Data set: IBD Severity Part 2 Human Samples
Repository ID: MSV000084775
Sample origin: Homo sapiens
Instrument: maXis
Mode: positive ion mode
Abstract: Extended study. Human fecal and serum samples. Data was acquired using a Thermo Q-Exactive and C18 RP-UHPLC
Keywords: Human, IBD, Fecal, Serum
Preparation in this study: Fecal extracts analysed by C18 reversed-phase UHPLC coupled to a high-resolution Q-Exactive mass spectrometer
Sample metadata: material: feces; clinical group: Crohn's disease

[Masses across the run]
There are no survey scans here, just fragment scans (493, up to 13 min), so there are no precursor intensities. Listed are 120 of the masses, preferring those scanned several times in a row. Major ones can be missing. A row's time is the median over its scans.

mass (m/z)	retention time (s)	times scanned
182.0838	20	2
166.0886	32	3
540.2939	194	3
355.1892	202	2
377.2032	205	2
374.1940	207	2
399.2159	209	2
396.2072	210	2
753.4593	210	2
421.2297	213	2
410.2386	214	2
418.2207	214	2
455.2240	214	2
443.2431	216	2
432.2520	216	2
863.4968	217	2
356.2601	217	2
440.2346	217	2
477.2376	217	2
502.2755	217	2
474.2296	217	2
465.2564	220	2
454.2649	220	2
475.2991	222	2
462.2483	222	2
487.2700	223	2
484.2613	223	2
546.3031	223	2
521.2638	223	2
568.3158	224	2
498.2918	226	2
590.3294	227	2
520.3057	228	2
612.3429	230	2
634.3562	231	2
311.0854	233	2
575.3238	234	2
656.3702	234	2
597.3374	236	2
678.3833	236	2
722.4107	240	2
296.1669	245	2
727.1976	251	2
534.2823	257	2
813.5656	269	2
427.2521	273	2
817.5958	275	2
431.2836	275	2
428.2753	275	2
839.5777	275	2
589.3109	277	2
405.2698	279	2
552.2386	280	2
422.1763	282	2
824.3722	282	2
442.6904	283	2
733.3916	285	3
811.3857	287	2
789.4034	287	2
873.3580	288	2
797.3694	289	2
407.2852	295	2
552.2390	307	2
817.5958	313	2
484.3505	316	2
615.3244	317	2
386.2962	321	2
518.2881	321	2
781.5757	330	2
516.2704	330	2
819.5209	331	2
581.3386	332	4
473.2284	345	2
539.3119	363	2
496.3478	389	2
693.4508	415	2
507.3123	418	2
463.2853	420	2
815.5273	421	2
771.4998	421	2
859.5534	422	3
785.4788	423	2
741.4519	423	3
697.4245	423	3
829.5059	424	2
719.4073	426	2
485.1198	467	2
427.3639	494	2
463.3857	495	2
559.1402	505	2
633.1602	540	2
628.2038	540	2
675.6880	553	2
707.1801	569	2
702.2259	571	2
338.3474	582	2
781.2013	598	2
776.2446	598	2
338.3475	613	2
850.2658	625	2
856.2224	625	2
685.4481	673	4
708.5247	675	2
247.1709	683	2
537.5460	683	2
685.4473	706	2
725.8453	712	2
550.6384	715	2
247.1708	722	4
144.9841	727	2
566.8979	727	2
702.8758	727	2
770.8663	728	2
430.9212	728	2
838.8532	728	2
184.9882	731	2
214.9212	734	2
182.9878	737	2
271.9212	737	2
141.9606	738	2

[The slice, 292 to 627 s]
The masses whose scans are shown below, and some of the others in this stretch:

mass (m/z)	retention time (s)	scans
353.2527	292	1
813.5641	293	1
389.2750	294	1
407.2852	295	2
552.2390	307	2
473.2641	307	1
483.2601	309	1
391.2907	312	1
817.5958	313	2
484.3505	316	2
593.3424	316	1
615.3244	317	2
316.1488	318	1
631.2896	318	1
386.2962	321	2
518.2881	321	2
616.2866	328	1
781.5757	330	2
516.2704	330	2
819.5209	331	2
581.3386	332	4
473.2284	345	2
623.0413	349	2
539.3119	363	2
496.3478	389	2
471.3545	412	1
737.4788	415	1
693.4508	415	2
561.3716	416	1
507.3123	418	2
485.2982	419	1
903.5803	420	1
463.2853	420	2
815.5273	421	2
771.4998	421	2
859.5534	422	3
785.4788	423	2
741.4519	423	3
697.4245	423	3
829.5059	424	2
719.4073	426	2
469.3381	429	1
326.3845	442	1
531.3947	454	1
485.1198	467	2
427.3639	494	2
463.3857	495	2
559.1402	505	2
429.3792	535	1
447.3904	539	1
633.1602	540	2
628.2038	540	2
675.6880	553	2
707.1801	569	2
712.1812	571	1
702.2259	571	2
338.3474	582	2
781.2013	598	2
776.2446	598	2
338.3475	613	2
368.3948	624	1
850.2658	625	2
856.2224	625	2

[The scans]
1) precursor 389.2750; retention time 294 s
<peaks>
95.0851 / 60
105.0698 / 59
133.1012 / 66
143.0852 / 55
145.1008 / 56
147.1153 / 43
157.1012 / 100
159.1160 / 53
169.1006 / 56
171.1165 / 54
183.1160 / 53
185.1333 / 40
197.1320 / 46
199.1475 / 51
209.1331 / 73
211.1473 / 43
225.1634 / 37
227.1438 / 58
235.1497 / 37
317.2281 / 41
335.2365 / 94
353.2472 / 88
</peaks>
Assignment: Ion formula probably C24H37O4+. (p = 0.90). Class: Steroids and steroid derivatives. This scan alone may not settle the call.
Possible structures (probability): 3,7-Diketocholanic acid, CC(CCC(=O)O)C1CCC2C3C(=O)CC4CC(=O)CCC4(C)C3CCC12C as [M+H]+, p=0.08; 3,12-Diketocholanic acid, CC(CCC(=O)O)C1CCC2C3CCC4CC(=O)CCC4(C)C3CC(=O)C12C as [M+H]+, p=0.06; 7-Ketodeoxycholic acid, CC(CCC(=O)O)C1CCC2C3C(=O)CC4CC(O)CCC4(C)C3CC(O)C12C as [M+H-H2O]+, p=0.05; 7,12-Dioxo-5beta-cholan-24-oic acid, CC(CCC(=O)O)C1CCC2C3C(=O)CC4CCCCC4(C)C3CC(=O)C12C as [M+H]+, p=0.03; none of these, p=0.78

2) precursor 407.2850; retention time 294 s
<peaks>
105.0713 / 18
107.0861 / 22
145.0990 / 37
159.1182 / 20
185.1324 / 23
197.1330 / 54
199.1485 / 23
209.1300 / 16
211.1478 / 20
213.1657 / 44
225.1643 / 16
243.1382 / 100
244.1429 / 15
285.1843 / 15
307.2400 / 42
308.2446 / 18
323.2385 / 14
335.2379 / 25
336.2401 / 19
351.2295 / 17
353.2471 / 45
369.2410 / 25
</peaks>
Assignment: Ion formula probably C24H39O5+. (p = 0.89) Class: Steroids and steroid derivatives. This scan alone may not settle the call.

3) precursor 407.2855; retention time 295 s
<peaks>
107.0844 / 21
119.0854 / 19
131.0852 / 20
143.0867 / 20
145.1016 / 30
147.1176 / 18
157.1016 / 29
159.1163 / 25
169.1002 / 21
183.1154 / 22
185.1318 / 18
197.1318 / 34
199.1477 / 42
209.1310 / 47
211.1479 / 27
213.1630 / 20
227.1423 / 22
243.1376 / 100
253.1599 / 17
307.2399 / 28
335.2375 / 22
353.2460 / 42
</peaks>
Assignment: Ion formula probably C24H39O5+. (p = 0.88) Class: Steroids and steroid derivatives. This scan alone may not settle the call.

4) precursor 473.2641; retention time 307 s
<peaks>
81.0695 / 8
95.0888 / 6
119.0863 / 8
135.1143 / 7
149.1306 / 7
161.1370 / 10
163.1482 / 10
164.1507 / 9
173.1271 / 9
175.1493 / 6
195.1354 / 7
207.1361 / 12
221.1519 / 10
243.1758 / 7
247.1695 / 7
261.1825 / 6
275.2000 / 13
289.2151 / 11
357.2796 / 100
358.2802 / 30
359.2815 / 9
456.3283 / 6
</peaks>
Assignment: Assigned product ions: 357.2796 C21H41O2S+, 207.1361 C13H19O2+. [M+H]+ of C24H40O7S; probably Ursodeoxycholic acid 3-sulfate, CC(CCC(=O)O)C1CCC2C3C(O)CC4CC(OS(=O)(=O)O)CCC4(C)C3CCC12C or a near isomer. (p = 0.71) Class: Steroids and steroid derivatives.

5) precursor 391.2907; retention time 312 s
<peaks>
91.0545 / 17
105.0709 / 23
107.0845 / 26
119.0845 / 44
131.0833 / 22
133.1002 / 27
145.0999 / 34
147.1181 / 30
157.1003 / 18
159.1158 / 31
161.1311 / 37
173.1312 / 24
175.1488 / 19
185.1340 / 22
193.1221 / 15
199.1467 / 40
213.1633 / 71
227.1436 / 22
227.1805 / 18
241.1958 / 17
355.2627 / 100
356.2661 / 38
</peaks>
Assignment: Ion formula probably C24H39O4+. This scan alone may not settle the call. (p = 0.78).
Possible structures (probability): CC(CCC(=O)O)C1CCC2C3CC(=O)C4CC(O)CCC4(C)C3CCC12C as [M+H]+, p=0.11; 3beta,7beta-Dihydroxychol-5-en-24-oic Acid, CC(CCC(=O)O)C1CCC2C3C(O)C=C4CC(O)CCC4(C)C3CCC12C as [M+H]+, p=0.04; Muricholic acid, CC(CCC(=O)O)C1CCC2C3C(O)C(O)C4CC(O)CCC4(C)C3CCC12C as [M+H-H2O]+, p=0.03; 12alpha-hydroxy-3-oxo-5beta-cholan-24-oate, CC(CCC(=O)O)C1CCC2C3CCC4CC(=O)CCC4(C)C3CC(O)C12C as [M+H]+, p=0.03; none of these, p=0.79

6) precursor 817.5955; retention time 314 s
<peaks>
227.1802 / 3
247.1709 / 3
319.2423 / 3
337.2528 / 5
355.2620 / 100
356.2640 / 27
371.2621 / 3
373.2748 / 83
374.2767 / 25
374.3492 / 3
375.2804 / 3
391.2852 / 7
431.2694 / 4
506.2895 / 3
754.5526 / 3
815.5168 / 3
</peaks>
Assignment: Ion formula probably C48H81O10+. This scan alone may not settle the call. (p = 0.89)

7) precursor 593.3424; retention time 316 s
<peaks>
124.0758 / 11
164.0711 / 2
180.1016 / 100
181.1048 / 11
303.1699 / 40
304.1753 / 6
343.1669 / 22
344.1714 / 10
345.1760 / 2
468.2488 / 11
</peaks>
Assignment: Ion C33H45N4O6+, likely [M+H]+ of C33H44N4O6; structure open. This scan alone may not settle the call. (p = 0.75).
Possible structures for C33H44N4O6 [M+H]+ (probability): Urobilinogen, CCC1=C(C)C(Cc2[nH]c(Cc3[nH]c(CC4NC(=O)C(C)=C4CC)c(C)c3CCC(=O)O)c(CCC(=O)O)c2C)NC1=O, p=0.34; CCC1=C(C)C(Cc2[nH]c(Cc3[nH]c(CC4NC(=O)C(CC)=C4C)c(C)c3CCC(=O)O)c(CCC(=O)O)c2C)NC1=O, p=0.04; none of these, p=0.62

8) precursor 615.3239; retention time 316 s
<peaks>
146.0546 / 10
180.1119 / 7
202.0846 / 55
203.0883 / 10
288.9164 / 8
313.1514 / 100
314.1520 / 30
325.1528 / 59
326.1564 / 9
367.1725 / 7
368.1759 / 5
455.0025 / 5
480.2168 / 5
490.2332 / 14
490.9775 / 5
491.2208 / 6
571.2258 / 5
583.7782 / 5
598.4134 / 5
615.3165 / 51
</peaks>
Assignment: Comes out with scan 7, and together they fit one molecule, C33H44N4O6, as [M+H]+ there and [M+Na]+ here. [M+Na]+ of C33H44N4O6, probably Urobilinogen, CCC1=C(C)C(Cc2[nH]c(Cc3[nH]c(CC4NC(=O)C(C)=C4CC)c(C)c3CCC(=O)O)c(CCC(=O)O)c2C)NC1=O. (p = 0.70). Class: Tetrapyrroles and derivatives.
Possible structures for C33H44N4O6 [M+Na]+ (probability): Urobilinogen, CCC1=C(C)C(Cc2[nH]c(Cc3[nH]c(CC4NC(=O)C(C)=C4CC)c(C)c3CCC(=O)O)c(CCC(=O)O)c2C)NC1=O, p=0.70; CCC1=C(C)C(Cc2[nH]c(Cc3[nH]c(CC4NC(=O)C(CC)=C4C)c(C)c3CCC(=O)O)c(CCC(=O)O)c2C)NC1=O, p=0.08; none of these, p=0.22

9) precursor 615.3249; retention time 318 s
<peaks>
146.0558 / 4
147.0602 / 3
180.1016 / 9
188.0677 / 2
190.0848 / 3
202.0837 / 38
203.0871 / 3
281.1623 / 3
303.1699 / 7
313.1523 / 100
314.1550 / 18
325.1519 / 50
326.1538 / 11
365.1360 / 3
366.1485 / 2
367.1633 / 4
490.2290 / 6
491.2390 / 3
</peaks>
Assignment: Elutes with scan 7, and together they fit one molecule, C33H44N4O6, as [M+H]+ there and [M+Na]+ here. Tentatively Urobilinogen, CCC1=C(C)C(Cc2[nH]c(Cc3[nH]c(CC4NC(=O)C(C)=C4CC)c(C)c3CCC(=O)O)c(CCC(=O)O)c2C)NC1=O (C33H44N4O6, [M+Na]+). (p = 0.69). Class: Tetrapyrroles and derivatives. This scan alone may not settle the call.
Possible structures for C33H44N4O6 [M+Na]+ (probability): Urobilinogen, CCC1=C(C)C(Cc2[nH]c(Cc3[nH]c(CC4NC(=O)C(C)=C4CC)c(C)c3CCC(=O)O)c(CCC(=O)O)c2C)NC1=O, p=0.69; CCC1=C(C)C(Cc2[nH]c(Cc3[nH]c(CC4NC(=O)C(CC)=C4C)c(C)c3CCC(=O)O)c(CCC(=O)O)c2C)NC1=O, p=0.07; none of these, p=0.24

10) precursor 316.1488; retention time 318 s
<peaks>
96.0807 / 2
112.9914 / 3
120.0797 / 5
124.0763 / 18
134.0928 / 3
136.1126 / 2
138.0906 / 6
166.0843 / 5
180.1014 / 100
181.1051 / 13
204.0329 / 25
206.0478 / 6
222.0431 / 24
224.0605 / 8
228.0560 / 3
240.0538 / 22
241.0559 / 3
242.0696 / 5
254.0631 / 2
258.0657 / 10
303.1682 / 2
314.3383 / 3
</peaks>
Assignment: Reads as calcium adduct ion (CaC13H26NO5+). (p = 0.51)

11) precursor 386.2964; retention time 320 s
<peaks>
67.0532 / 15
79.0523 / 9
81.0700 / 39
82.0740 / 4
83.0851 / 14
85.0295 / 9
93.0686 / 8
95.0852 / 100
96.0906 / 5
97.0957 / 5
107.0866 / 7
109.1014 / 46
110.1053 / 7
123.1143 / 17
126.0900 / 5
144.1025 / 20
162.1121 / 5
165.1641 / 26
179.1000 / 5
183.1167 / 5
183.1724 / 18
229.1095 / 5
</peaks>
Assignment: Fragments: 165.1641 C12H21+, 109.1014 C8H13+, 95.0852 C7H11+, 81.0700 C6H9+. Ion C21H40NO5+, likely [M+H]+ of C21H39NO5; structure open. (p = 0.82)

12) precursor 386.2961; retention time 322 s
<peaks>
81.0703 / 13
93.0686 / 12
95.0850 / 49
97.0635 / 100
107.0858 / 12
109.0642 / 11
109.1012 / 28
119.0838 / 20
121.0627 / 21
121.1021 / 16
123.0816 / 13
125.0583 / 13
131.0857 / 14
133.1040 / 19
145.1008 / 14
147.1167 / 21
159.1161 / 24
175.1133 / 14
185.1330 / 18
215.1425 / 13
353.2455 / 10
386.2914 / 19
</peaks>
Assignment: The ion is C21H40NO5+. This scan alone may not settle the call. (p = 0.96)

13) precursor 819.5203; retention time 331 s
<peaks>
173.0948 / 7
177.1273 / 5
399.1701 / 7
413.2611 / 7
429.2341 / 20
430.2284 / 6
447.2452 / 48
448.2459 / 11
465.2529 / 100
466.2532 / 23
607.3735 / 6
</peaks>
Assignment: Ion formula probably C48H76KO8+. Another ion of the same compound would help confirm this.

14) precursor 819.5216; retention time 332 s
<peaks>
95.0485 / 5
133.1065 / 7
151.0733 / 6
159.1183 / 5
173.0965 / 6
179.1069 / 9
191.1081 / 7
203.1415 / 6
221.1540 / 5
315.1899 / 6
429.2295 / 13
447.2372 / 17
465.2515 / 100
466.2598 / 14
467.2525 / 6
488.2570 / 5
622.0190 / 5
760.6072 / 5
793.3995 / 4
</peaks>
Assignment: Ion formula probably C48H76KO8+. Another ion of the same compound would help confirm this.

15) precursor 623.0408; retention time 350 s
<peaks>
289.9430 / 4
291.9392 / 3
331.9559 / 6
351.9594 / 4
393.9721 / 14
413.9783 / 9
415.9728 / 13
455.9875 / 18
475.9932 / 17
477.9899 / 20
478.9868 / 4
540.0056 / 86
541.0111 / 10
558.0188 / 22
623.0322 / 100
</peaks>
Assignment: Reads as inorganic or metal-containing ion. This scan alone may not settle the call. (p = 0.72)

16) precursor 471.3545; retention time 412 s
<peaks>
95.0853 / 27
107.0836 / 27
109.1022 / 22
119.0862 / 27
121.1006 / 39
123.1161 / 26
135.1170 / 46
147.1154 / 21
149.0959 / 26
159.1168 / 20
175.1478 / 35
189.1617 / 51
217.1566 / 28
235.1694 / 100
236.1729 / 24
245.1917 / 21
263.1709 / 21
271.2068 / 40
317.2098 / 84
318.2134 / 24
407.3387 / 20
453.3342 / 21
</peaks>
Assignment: [M+H]+ of C30H46O4, probably enoxolone, CC1(C(=O)O)CCC2(C)CCC3(C)C(=CC(=O)C4C5(C)CCC(O)C(C)(C)C5CCC43C)C2C1. This scan alone may not settle the call. (p = 0.73).
Possible structures for C30H46O4 [M+H]+ (probability): enoxolone, CC1(C(=O)O)CCC2(C)CCC3(C)C(=CC(=O)C4C5(C)CCC(O)C(C)(C)C5CCC43C)C2C1, p=0.73; none of these, p=0.27

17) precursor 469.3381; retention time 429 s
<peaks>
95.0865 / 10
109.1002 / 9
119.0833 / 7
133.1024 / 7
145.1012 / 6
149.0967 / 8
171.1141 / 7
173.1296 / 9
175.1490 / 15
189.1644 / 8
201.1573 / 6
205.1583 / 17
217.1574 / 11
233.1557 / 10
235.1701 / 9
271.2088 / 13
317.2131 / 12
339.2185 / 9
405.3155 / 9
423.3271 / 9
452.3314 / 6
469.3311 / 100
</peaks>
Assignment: Ion formula probably C30H45O4+. This scan alone may not settle the call. (p = 0.85)

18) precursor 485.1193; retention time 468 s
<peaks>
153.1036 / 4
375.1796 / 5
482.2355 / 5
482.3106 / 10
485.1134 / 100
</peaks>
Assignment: Ion formula probably C23H21F3N2NaO3S+. Another ion of the same compound would help confirm this.

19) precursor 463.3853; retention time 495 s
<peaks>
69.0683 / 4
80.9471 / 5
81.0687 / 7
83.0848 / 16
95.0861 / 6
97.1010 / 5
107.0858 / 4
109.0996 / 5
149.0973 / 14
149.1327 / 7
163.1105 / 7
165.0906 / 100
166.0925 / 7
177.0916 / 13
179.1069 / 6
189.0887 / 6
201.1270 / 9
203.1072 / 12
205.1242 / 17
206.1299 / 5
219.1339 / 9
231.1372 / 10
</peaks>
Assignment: Ion formula probably C29H51O4+. This scan alone may not settle the call. (p = 0.76).
Possible structures for C29H50O4 [M+H]+ (probability): Cc1c(C)c2c(c(C)c1O)CCC(C)(CCCC(C)CCCC(C)(O)CCCC(C)(C)O)O2, p=0.18; Cc1c(C)c2c(c(C)c1O)CCC(C)(CCCC(C)CC(O)CC(C)CCCC(C)(C)O)O2, p=0.06; none of these, p=0.76

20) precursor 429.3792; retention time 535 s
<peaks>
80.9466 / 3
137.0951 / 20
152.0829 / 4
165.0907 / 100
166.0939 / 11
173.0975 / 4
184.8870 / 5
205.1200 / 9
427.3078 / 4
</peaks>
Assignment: Ion formula probably C29H49O2+. This scan alone may not settle the call. (p = 0.81).
Possible structures for C29H48O2 [M+H]+ (probability): Cc1c(C)c2c(c(C)c1O)CCC(C)(C=CCC(C)CCCC(C)CCCC(C)C)O2, p=0.14; Cc1c(C)c2c(c(C)c1O)CCC(C)(CCCC(C)CCCC(C)CCC1CC1C)O2, p=0.04; C=C(C)C(CCC(C)CCCC(C)C)CCC1(C)CCc2c(C)c(O)c(C)c(C)c2O1, p=0.03; none of these, p=0.79

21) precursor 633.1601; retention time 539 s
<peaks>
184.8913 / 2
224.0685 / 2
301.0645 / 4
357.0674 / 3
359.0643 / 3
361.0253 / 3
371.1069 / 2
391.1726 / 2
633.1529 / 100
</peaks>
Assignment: Reads as siloxane background ion. This scan alone may not settle the call. (p = 0.93)

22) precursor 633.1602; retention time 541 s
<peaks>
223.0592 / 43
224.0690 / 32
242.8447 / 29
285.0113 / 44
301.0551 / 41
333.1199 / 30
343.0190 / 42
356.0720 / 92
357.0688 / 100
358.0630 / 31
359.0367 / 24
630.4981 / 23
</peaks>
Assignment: Reads as siloxane background ion. This scan alone may not settle the call. (p = 0.93)

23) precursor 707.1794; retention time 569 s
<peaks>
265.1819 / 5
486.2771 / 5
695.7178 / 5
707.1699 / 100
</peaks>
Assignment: Ion formula probably C30H36NaO18+. Another ion of the same compound would help confirm this.

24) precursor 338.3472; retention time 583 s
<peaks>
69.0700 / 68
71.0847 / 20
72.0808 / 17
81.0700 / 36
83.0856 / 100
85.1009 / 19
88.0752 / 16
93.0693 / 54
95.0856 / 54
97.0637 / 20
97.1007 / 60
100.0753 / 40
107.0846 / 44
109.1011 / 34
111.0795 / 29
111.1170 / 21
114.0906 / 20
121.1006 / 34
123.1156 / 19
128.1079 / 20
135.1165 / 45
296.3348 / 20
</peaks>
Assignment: Ion C22H44NO+, likely [M+H]+ of C22H43NO; structure open. This scan alone may not settle the call. (p = 0.79)

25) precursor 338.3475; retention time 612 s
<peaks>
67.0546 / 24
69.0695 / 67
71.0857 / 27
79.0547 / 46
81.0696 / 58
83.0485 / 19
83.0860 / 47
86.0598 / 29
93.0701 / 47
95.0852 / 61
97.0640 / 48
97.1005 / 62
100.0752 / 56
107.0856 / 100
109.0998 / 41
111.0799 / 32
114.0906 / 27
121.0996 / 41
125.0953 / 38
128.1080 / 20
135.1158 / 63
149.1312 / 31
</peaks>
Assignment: Ion C22H44NO+, likely [M+H]+ of C22H43NO; structure open. (p = 0.92) Class: Fatty Acyls.

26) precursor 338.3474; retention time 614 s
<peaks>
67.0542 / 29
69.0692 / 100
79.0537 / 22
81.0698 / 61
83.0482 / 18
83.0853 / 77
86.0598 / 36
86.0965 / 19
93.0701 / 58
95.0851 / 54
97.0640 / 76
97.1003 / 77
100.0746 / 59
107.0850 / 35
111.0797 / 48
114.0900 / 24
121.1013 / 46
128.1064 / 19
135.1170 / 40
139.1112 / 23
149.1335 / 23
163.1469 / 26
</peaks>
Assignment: Peaks explained: 100.0746 C5H10NO+, 97.1003 C7H13+, 97.0640 C6H9O+, 83.0853 C6H11+, 81.0698 C6H9+, 69.0692 C5H9+. Ion C22H44NO+, likely [M+H]+ of C22H43NO; structure open. (p = 0.72)

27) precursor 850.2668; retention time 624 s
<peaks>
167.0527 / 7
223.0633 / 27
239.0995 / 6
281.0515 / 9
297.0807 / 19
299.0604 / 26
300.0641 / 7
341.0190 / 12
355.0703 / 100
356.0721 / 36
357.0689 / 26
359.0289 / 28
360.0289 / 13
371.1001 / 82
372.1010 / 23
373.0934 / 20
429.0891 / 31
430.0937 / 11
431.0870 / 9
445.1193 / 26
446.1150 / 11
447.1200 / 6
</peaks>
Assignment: Reads as siloxane background ion. (p = 0.95)

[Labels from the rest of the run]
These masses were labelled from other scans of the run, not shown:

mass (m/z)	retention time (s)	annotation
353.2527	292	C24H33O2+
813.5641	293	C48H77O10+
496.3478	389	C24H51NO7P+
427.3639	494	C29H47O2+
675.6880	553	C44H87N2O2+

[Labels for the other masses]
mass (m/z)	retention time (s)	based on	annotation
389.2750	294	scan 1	tentatively C24H37O4+
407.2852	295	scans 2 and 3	tentatively C24H39O5+
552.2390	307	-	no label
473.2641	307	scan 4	likely Ursodeoxycholic acid 3-sulfate or an isomer, C24H40O7S [M+H]+
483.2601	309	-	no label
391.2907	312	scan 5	tentatively C24H39O4+
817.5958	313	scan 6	tentatively C48H81O10+
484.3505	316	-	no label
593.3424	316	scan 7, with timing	probably [M+H]+ of the molecule that gives 615.3244 (likely Urobilinogen)
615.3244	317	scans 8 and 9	likely Urobilinogen, C33H44N4O6 [M+Na]+
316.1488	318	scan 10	probably a calcium adduct ion
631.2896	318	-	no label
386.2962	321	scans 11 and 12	probably C21H39NO5 [M+H]+
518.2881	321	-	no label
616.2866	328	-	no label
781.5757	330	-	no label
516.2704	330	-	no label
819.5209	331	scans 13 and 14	tentatively C48H76KO8+
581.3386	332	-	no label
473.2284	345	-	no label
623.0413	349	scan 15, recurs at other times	probably an inorganic or metal-containing ion (perhaps background, or a peak's tail)
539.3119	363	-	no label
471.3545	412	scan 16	likely enoxolone, C30H46O4 [M+H]+
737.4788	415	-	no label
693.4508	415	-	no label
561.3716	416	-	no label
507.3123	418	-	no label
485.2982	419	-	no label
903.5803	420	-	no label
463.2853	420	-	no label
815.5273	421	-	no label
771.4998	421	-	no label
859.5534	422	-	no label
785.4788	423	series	probably an ethoxylated polymer, one of a series with steps of C2H4O
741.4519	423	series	probably an ethoxylated polymer, one of a series with steps of C2H4O
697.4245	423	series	probably an ethoxylated polymer, one of a series with steps of C2H4O
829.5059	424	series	probably an ethoxylated polymer, one of a series with steps of C2H4O
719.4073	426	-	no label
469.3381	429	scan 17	tentatively C30H45O4+
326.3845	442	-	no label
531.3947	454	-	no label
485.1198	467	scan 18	tentatively C23H21F3N2NaO3S+
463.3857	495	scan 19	tentatively C29H51O4+
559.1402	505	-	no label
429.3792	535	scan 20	tentatively C29H49O2+
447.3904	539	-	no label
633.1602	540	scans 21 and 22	probably a siloxane background ion
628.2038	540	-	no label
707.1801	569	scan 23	tentatively C30H36NaO18+
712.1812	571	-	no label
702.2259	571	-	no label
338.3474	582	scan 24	probably C22H43NO [M+H]+
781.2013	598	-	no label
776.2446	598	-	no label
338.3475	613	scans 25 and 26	probably C22H43NO [M+H]+
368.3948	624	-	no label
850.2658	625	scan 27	probably a siloxane background ion
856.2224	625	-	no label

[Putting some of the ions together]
- At 317 s, 2 masses probably come from one molecule, likely Urobilinogen (C33H44N4O6): 615.3244 [M+Na]+ and 593.3424 [M+H]+.